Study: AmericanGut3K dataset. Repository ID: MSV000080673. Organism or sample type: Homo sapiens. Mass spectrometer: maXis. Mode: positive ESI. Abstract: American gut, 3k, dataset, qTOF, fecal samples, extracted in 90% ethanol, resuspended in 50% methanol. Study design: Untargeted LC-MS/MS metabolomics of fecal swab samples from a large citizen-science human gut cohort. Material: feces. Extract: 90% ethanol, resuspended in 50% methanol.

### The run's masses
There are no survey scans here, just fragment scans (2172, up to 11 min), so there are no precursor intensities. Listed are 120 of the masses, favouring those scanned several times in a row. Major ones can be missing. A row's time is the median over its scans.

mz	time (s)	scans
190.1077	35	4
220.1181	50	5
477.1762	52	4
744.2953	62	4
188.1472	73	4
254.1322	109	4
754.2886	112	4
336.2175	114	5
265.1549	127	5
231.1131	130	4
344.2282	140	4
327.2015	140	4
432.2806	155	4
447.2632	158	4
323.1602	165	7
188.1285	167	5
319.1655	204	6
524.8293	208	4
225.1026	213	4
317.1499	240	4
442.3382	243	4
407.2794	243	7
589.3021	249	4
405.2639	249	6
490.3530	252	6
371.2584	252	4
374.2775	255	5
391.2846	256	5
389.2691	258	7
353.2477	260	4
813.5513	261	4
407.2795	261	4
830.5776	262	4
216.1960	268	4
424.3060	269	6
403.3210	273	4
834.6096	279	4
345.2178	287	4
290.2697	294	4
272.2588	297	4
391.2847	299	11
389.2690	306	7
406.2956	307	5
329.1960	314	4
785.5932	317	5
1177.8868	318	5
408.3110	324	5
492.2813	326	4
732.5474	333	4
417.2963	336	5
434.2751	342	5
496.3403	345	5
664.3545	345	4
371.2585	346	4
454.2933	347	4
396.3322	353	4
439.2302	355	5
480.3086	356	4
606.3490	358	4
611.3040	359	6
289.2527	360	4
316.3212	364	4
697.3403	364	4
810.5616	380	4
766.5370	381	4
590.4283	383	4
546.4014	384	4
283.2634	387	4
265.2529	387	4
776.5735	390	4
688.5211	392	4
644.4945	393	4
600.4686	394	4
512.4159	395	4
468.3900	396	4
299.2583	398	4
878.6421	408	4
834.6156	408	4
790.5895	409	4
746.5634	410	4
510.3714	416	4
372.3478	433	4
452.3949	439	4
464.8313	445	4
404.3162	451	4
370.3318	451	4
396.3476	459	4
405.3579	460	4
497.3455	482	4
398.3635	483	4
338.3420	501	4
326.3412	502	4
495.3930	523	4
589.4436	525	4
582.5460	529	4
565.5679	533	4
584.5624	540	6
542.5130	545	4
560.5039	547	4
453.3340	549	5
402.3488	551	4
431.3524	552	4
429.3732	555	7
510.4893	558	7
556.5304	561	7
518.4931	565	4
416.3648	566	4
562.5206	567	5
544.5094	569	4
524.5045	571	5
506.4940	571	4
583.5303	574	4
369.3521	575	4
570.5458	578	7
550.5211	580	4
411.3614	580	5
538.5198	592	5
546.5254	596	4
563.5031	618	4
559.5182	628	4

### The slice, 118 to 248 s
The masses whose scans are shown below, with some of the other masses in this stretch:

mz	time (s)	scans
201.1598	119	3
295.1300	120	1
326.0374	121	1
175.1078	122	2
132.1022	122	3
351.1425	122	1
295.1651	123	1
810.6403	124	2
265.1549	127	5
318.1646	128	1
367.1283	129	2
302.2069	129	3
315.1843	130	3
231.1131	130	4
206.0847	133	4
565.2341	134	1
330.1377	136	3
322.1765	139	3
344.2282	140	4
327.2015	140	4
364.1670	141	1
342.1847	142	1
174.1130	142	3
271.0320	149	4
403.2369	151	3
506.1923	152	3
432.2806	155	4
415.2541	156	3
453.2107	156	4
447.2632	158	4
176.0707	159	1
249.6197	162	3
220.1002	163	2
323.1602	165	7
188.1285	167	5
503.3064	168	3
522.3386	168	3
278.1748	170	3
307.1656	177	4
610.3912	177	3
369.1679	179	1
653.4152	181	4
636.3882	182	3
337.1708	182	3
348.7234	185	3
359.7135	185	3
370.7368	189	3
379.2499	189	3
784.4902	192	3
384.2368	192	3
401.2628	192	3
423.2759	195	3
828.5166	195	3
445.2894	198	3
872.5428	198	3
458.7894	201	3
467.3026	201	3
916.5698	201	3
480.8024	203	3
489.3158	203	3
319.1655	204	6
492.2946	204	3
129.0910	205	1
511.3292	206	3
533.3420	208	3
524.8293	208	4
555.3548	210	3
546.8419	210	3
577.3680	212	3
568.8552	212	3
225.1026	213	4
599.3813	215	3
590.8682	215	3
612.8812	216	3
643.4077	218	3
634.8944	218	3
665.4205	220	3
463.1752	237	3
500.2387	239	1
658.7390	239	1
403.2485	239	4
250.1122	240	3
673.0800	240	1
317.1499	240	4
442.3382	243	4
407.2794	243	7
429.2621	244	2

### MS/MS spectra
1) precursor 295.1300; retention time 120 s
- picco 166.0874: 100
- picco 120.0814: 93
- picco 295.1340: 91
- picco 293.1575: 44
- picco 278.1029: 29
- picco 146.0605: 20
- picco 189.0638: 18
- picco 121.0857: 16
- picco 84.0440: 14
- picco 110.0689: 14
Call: Mass differences fit NH3 to 278.1029, C5H7NO3 to 166.0874. Small ions: 120.0814 C8H10N+, 84.0440 C4H6NO+. Possible markers: 120.0814 (phenylalanine immonium).

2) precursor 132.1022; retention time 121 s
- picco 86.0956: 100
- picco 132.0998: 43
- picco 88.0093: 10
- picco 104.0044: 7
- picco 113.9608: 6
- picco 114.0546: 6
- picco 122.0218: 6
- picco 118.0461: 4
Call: Tentatively Leucine, CC(C)CC(N)C(=O)O or a related isomer (C6H13NO2, [M+H]+). A better scan would help confirm this. Estimated probability 0.57.
Annotated peaks: 86.0956 C5H12N+ (CH2O2 lost)

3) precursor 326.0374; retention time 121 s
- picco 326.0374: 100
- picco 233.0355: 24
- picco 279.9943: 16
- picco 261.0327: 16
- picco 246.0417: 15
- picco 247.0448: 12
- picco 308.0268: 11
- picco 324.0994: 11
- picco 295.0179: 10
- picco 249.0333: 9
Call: Tentative composition C11H12N5O3S2+.

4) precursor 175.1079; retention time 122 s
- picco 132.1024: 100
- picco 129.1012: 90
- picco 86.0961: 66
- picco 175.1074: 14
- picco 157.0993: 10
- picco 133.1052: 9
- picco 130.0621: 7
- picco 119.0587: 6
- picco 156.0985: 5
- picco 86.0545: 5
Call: Composition C7H15N2O3+; not identified further. This ion alone may not settle the call. Estimated probability 0.91.
Annotated peaks: 175.1074 C7H15N2O3+ precursor; 132.1024 C6H14NO2+ (HNCO lost); 86.0961 C5H12N+ (C2H3NO3 lost)

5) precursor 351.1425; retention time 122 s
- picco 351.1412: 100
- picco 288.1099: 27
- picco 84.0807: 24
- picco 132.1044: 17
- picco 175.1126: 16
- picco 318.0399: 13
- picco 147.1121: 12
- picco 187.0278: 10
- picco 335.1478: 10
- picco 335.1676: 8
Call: Small ions: 84.0807 C5H10N+. Possible markers: 84.0807 (lysine or pipecolate immonium).

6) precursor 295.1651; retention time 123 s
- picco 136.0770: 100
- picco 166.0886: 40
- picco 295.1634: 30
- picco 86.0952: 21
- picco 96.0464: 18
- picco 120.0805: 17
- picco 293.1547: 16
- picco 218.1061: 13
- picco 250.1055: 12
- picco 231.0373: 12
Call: Tentative composition C15H23N2O4+.

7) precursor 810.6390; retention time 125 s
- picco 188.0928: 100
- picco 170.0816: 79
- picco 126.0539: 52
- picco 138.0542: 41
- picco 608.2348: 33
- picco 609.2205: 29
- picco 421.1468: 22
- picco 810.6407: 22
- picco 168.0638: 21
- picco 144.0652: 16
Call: Small ions: 170.0816 C8H12NO3+, 144.0652 C6H10NO3+.

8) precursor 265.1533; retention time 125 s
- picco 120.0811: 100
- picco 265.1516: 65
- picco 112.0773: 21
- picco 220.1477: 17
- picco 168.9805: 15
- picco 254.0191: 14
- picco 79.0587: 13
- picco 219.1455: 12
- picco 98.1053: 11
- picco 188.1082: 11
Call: Small ions: 120.0811 C8H10N+. Possible markers: 120.0811 (phenylalanine immonium).

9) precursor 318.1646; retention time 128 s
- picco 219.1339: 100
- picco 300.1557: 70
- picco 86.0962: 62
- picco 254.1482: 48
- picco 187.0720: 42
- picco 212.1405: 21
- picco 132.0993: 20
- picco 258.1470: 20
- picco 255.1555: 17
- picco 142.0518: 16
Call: Tentative composition C13H24N3O6+. A better scan would help confirm this. Estimated probability 0.62.
Structure candidates for C13H23N3O6 [M+H]+, most likely first: Leu-Asp-Ala, CC(C)CC(N)C(=O)NC(CC(=O)O)C(=O)NC(C)C(=O)O (13%); Ile-Asp-Ala, CCC(C)C(N)C(=O)NC(CC(=O)O)C(=O)NC(C)C(=O)O (6%); none of these (81%)
Annotated peaks: 300.1557 C13H22N3O5+ (H2O lost); 219.1339 C9H19N2O4+ (C4H5NO2 lost); 187.0720 C7H11N2O4+; 142.0518 C9H6N2+•; 86.0962 C5H12N+

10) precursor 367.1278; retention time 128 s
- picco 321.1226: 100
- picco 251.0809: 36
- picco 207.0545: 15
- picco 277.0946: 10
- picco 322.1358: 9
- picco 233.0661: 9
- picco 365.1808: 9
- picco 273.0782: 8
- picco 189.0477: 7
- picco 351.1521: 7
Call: Tentative composition C20H19N2O5+. A better scan would help confirm this. Estimated probability 0.90.
Annotated peaks: 321.1226 C19H17N2O3+ (CH2O2 lost); 277.0946 C14H15NO5+•; 251.0809 C15H11N2O2+; 207.0545 C13H7N2O+

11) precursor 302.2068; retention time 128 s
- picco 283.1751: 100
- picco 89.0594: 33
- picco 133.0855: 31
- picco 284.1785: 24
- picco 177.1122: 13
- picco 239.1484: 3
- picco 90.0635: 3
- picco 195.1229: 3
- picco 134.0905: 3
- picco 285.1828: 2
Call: Probably not a sample metabolite as such: magnesium adduct ion, MgC16H31O2Na+. Estimated probability 0.53.

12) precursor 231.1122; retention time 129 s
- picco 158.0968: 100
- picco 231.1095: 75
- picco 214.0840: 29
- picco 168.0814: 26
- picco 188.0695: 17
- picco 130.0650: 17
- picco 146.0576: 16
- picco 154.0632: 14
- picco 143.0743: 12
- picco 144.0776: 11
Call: Small ions: 168.0814 C12H10N+, 158.0968 C11H12N+, 130.0650 C9H8N+. Possible markers: 130.0650 (indole methylene). Formula candidates: C13H15N2O2+ 0.42. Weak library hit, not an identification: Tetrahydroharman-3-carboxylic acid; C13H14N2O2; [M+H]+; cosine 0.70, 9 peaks.

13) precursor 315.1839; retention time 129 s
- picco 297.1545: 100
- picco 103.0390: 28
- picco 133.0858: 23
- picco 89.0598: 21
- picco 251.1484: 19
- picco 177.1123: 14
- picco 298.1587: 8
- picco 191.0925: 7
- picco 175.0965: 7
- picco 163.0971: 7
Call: Probably not a sample metabolite as such: magnesium adduct ion, MgC15H31O3S+. Estimated probability 0.50.

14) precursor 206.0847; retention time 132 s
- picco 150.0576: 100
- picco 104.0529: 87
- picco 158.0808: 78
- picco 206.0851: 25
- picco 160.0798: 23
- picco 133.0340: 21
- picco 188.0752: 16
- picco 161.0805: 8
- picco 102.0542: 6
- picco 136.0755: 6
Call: Level 2: C8H15NO3S | [M+H]+ | CCC(=O)NC(CCSC)C(=O)O.
Annotated peaks: 206.0851 C8H16NO3S+ precursor; 160.0798 C7H14NOS+ (CH2O2 lost); 158.0808 C7H12NO3+ (CH4S lost); 150.0576 C5H12NO2S+ from *NC(CCSC)C(=O)O; 104.0529 C4H10NS+; 102.0542 C4H8NO2+

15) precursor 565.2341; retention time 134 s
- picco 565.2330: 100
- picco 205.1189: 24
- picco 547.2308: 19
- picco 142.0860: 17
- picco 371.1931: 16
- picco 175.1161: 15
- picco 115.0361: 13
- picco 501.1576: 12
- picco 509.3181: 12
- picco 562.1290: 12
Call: Tentative composition C22H37N4O13+. A better scan would help confirm this.

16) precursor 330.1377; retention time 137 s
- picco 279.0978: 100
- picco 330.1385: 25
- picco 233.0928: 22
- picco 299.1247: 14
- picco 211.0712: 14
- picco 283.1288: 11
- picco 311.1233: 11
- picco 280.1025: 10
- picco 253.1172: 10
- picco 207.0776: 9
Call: Probably not a sample metabolite as such: calcium adduct ion, CaC9H28N3O5S+. Estimated probability 0.58.

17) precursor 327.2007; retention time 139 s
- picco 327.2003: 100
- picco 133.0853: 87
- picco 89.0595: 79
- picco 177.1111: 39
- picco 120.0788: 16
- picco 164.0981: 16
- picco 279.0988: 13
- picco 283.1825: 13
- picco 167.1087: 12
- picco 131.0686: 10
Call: Small ions: 89.0595 C4H9O2+. Possible markers: 89.0595 (polyethylene glycol unit).

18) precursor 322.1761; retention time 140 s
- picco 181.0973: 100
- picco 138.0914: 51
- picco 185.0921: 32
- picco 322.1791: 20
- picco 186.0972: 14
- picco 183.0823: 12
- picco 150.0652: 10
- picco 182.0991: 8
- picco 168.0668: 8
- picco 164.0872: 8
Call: Ion C16H24N3O4+, likely [M+H]+ of C16H23N3O4; structure open. Estimated probability 0.79.
Annotated peaks: 322.1791 C16H24N3O4+ precursor; 185.0921 C8H13N2O3+; 181.0973 C9H13N2O2+; 138.0914 C8H12NO+

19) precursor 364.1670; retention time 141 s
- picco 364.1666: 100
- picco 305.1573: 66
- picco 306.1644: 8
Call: Tentative composition C21H22N3O3+. A better scan would help confirm this.

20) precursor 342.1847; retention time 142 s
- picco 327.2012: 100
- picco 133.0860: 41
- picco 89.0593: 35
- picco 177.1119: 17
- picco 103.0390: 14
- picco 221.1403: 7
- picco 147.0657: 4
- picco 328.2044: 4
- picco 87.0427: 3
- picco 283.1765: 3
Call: Probably not a sample metabolite as such: magnesium adduct ion, MgC18H28N3S+. Estimated probability 0.64.

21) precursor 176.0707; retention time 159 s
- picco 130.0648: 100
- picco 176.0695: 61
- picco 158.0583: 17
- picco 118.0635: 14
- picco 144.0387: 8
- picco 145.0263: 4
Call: Ion C10H10NO2+, likely [M+H]+ of C10H9NO2; structure open. Estimated probability 0.99.
Structure candidates for C10H9NO2 [M+H]+, most likely first: Indole-3-acetic acid, O=C(O)Cc1c[nH]c2ccccc12 (11%); none of these (89%)
Annotated peaks: 176.0695 C10H10NO2+ precursor; 130.0648 C9H8N+ (CH2O2 lost)

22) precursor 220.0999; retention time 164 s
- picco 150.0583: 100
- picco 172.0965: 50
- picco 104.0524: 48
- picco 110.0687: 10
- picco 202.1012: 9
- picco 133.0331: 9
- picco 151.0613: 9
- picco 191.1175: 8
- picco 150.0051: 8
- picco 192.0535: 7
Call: Tentative composition C9H18NO3S+. The call may need more than this one scan. Estimated probability 0.54.
Structure candidates for C9H17NO3S [M+H]+, most likely first: Met-C4:0, CCCC(=O)NC(CCSC)C(=O)O (26%); none of these (74%)
Annotated peaks: 172.0965 C8H14NO3+ (CH4S lost); 150.0583 C5H12NO2S+ (C4H6O lost); 104.0524 C4H10NS+

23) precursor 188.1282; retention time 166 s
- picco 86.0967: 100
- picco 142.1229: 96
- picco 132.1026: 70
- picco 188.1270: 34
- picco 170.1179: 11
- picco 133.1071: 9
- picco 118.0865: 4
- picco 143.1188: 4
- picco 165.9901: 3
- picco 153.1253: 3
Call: Ion C9H18NO3+, likely [M+H]+ of C9H17NO3; structure open. Estimated probability 0.95. Class: Carboxylic acids and derivatives.
Structure candidates for C9H17NO3 [M+H]+, most likely first: 4-methyl-2-(propanoylamino)pentanoic acid, CCC(=O)NC(CC(C)C)C(=O)O (21%); none of these (79%)
Annotated peaks: 188.1270 C9H18NO3+ precursor; 170.1179 C9H16NO2+ (H2O lost); 142.1229 C8H16NO+ (CH2O2 lost); 132.1026 C6H14NO2+ (C3H4O lost); 86.0967 C5H12N+

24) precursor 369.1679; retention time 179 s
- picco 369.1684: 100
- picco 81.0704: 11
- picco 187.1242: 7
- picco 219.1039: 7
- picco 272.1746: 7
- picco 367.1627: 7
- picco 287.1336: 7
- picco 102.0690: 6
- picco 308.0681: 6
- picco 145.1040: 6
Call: Composition C20H26NaO5+; not identified further. This ion alone may not settle the call.

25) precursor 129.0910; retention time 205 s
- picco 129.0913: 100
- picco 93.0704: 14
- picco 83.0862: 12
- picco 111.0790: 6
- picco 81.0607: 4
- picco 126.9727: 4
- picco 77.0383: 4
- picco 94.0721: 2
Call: Ion C7H13O2+, likely [M+H]+ of C7H12O2; structure open. Estimated probability 0.93.
Annotated peaks: 129.0913 C7H13O2+ precursor; 93.0704 C7H9+ (2 H2O lost); 83.0862 C6H11+ (CH2O2 lost); 77.0383 C6H5+

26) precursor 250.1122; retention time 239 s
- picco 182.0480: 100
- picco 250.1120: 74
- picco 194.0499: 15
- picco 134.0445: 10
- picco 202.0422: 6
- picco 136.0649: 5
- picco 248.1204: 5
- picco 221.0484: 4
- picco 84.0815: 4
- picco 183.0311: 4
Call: Tentative composition C11H16N5S+. A better scan would help confirm this.

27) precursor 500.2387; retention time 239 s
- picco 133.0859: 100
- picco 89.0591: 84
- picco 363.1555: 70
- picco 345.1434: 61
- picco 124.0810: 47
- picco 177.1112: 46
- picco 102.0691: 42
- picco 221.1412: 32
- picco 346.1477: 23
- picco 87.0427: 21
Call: Small ions: 133.0859 C6H13O3+. Possible markers: 133.0859 (polyethylene glycol unit).

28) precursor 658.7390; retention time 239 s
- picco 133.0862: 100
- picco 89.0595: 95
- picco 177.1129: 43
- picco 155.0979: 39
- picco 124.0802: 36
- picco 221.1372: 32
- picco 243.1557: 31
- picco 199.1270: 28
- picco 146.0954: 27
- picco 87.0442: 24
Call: Small ions: 133.0862 C6H13O3+, 89.0595 C4H9O2+, 87.0442 C4H7O2+. Possible markers: 133.0862 (polyethylene glycol unit), 89.0595 (polyethylene glycol unit).

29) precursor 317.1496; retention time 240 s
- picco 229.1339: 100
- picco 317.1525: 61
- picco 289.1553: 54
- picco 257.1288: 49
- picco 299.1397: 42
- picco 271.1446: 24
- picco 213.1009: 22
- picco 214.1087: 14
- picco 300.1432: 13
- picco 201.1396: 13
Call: Mass differences fit H2O to 299.1397, CO to 289.1553, CH2O2 to 271.1446, C2H4O2 to 257.1288. Formula candidates: C17H21N2O4+ 0.96. If right, neutral C17H20N2O4, [M+H]+. Under C17H21N2O4+: fragment formulas: 299.1397 C17H19N2O3+, 289.1553 C16H21N2O3+, 271.1446 C16H19N2O2+, 257.1288 C15H17N2O2+, 229.1339 C14H17N2O+, 201.1396 C13H17N2+.

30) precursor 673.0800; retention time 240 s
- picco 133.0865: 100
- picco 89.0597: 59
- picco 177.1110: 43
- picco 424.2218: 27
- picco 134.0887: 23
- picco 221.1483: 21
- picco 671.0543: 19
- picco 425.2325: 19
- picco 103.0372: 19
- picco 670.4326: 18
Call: Small ions: 133.0865 C6H13O3+, 89.0597 C4H9O2+. Possible markers: 133.0865 (polyethylene glycol unit), 89.0597 (polyethylene glycol unit).

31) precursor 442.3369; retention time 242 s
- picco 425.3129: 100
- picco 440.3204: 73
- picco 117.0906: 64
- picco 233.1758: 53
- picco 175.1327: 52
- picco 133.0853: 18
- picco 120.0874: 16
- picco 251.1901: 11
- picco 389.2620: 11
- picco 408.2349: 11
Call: Small ions: 117.0906 C6H13O2+.

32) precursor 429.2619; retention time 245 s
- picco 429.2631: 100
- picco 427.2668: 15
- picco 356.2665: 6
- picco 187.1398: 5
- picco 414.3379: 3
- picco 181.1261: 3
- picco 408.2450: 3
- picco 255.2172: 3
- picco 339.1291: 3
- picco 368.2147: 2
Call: Composition C24H38NaO5+; not identified further. This ion alone may not settle the call.

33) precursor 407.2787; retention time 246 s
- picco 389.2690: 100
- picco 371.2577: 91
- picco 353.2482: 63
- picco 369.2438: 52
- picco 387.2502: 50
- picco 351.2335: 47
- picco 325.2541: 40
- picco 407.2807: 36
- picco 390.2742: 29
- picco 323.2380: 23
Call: Tentatively 3-alpha-7-beta-12-keto, CC(CCC(=O)O)C1CCC2C3C(O)CC4CC(O)CCC4(C)C3CC(=O)C12C (C24H38O5, [M+H]+).

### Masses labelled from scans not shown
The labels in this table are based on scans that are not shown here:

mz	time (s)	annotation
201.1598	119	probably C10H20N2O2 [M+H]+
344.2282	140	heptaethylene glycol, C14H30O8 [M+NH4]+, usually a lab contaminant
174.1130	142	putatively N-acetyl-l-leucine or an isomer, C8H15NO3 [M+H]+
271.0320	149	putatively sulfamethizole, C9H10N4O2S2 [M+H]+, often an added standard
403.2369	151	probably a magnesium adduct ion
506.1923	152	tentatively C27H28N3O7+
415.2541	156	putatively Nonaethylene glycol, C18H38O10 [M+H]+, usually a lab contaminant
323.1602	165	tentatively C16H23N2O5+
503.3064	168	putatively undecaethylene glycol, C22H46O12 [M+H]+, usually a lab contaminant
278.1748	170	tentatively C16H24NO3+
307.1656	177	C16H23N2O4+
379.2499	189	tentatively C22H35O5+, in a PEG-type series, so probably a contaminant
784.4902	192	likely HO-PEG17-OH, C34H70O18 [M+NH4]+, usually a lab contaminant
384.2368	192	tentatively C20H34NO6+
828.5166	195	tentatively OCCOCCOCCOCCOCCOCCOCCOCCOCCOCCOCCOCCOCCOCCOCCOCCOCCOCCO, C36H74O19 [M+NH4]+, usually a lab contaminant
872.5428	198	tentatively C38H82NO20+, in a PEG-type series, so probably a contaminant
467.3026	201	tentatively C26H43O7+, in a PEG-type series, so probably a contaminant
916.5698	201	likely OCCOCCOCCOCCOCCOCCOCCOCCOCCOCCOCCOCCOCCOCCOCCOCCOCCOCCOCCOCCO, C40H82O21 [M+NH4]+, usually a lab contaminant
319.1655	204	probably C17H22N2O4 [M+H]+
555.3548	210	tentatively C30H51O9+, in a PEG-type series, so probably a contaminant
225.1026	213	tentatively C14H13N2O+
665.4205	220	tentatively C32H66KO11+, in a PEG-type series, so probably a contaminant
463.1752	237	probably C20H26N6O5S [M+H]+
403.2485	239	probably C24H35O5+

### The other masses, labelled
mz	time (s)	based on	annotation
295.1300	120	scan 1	no label
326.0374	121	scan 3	tentatively C11H12N5O3S2+
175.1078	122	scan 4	probably C7H15N2O3+
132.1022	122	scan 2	tentatively Leucine or an isomer, C6H13NO2 [M+H]+
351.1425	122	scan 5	no label
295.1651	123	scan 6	tentatively C15H23N2O4+
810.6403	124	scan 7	no label
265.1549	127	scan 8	no label
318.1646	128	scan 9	tentatively C13H24N3O6+
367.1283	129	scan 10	tentatively C20H19N2O5+
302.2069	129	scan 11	probably a magnesium adduct ion
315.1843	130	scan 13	probably a magnesium adduct ion
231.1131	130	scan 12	no label
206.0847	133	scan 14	putatively CCC(=O)NC(CCSC)C(=O)O, C8H15NO3S [M+H]+
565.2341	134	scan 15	tentatively C22H37N4O13+
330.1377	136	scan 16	probably a calcium adduct ion
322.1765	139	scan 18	probably C16H23N3O4 [M+H]+
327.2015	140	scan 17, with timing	probably [M+H]+ of the molecule that gives 344.2282 (heptaethylene glycol), usually a lab contaminant
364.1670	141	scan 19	tentatively C21H22N3O3+
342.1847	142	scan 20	probably a magnesium adduct ion
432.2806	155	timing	probably [M+NH4]+ of the molecule that gives 415.2541 (putatively Nonaethylene glycol), usually a lab contaminant
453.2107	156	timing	probably [M+K]+ of the molecule that gives 415.2541 (putatively Nonaethylene glycol), usually a lab contaminant
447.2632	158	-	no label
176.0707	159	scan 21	probably C10H9NO2 [M+H]+
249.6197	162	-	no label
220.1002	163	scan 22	tentatively C9H18NO3S+
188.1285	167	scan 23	probably C9H17NO3 [M+H]+
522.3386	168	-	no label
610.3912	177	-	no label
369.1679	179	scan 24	probably C20H26NaO5+
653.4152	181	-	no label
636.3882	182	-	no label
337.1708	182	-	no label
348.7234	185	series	probably a PEG-type polymer or detergent, one of a series with steps of C2H4O
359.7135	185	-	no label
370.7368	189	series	probably a PEG-type polymer or detergent, one of a series with steps of C2H4O
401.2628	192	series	probably a PEG-type polymer or detergent, one of a series with steps of C2H4O
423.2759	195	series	probably a PEG-type polymer or detergent, one of a series with steps of C2H4O
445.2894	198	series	probably a PEG-type polymer or detergent, one of a series with steps of C2H4O
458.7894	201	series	probably a PEG-type polymer or detergent, one of a series with steps of C2H4O
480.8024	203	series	probably a PEG-type polymer or detergent, one of a series with steps of C2H4O
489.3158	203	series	probably a PEG-type polymer or detergent, one of a series with steps of C2H4O
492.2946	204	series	probably a PEG-type polymer or detergent, one of a series with steps of C2H4O
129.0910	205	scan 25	probably C7H12O2 [M+H]+
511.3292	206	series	probably a PEG-type polymer or detergent, one of a series with steps of C2H4O
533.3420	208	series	probably a PEG-type polymer or detergent, one of a series with steps of C2H4O
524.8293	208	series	probably a PEG-type polymer or detergent, one of a series with steps of C2H4O
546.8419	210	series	probably a PEG-type polymer or detergent, one of a series with steps of C2H4O
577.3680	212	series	probably a PEG-type polymer or detergent, one of a series with steps of C2H4O
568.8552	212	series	probably a PEG-type polymer or detergent, one of a series with steps of C2H4O
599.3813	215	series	probably a PEG-type polymer or detergent, one of a series with steps of C2H4O
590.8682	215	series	probably a PEG-type polymer or detergent, one of a series with steps of C2H4O
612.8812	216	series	probably a PEG-type polymer or detergent, one of a series with steps of C2H4O
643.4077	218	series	probably a PEG-type polymer or detergent, one of a series with steps of C2H4O
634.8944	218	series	probably a PEG-type polymer or detergent, one of a series with steps of C2H4O
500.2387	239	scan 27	no label
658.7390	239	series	probably a PEG-type polymer or detergent, one of a series with steps of C2H4O
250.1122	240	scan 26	tentatively C11H16N5S+
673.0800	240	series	probably a PEG-type polymer or detergent, one of a series with steps of C2H4O
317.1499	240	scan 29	no label
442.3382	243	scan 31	no label
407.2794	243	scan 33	tentatively 3-alpha-7-beta-12-keto, C24H38O5 [M+H]+
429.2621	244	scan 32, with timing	probably [M+Na]+ of the molecule that gives 407.2794 (tentatively 3-alpha-7-beta-12-keto)

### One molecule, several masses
- At 140 s, 2 masses probably come from one molecule, heptaethylene glycol (C14H30O8), usually a lab contaminant: 344.2282 [M+NH4]+ and 327.2015 [M+H]+.
- At 156 s, 3 masses probably come from one molecule, putatively Nonaethylene glycol (C18H38O10), usually a lab contaminant: 415.2541 [M+H]+, 432.2806 [M+NH4]+ and 453.2107 [M+K]+.
- At 243 s, 2 masses probably come from one molecule, tentatively 3-alpha-7-beta-12-keto (C24H38O5): 407.2794 [M+H]+ and 429.2621 [M+Na]+.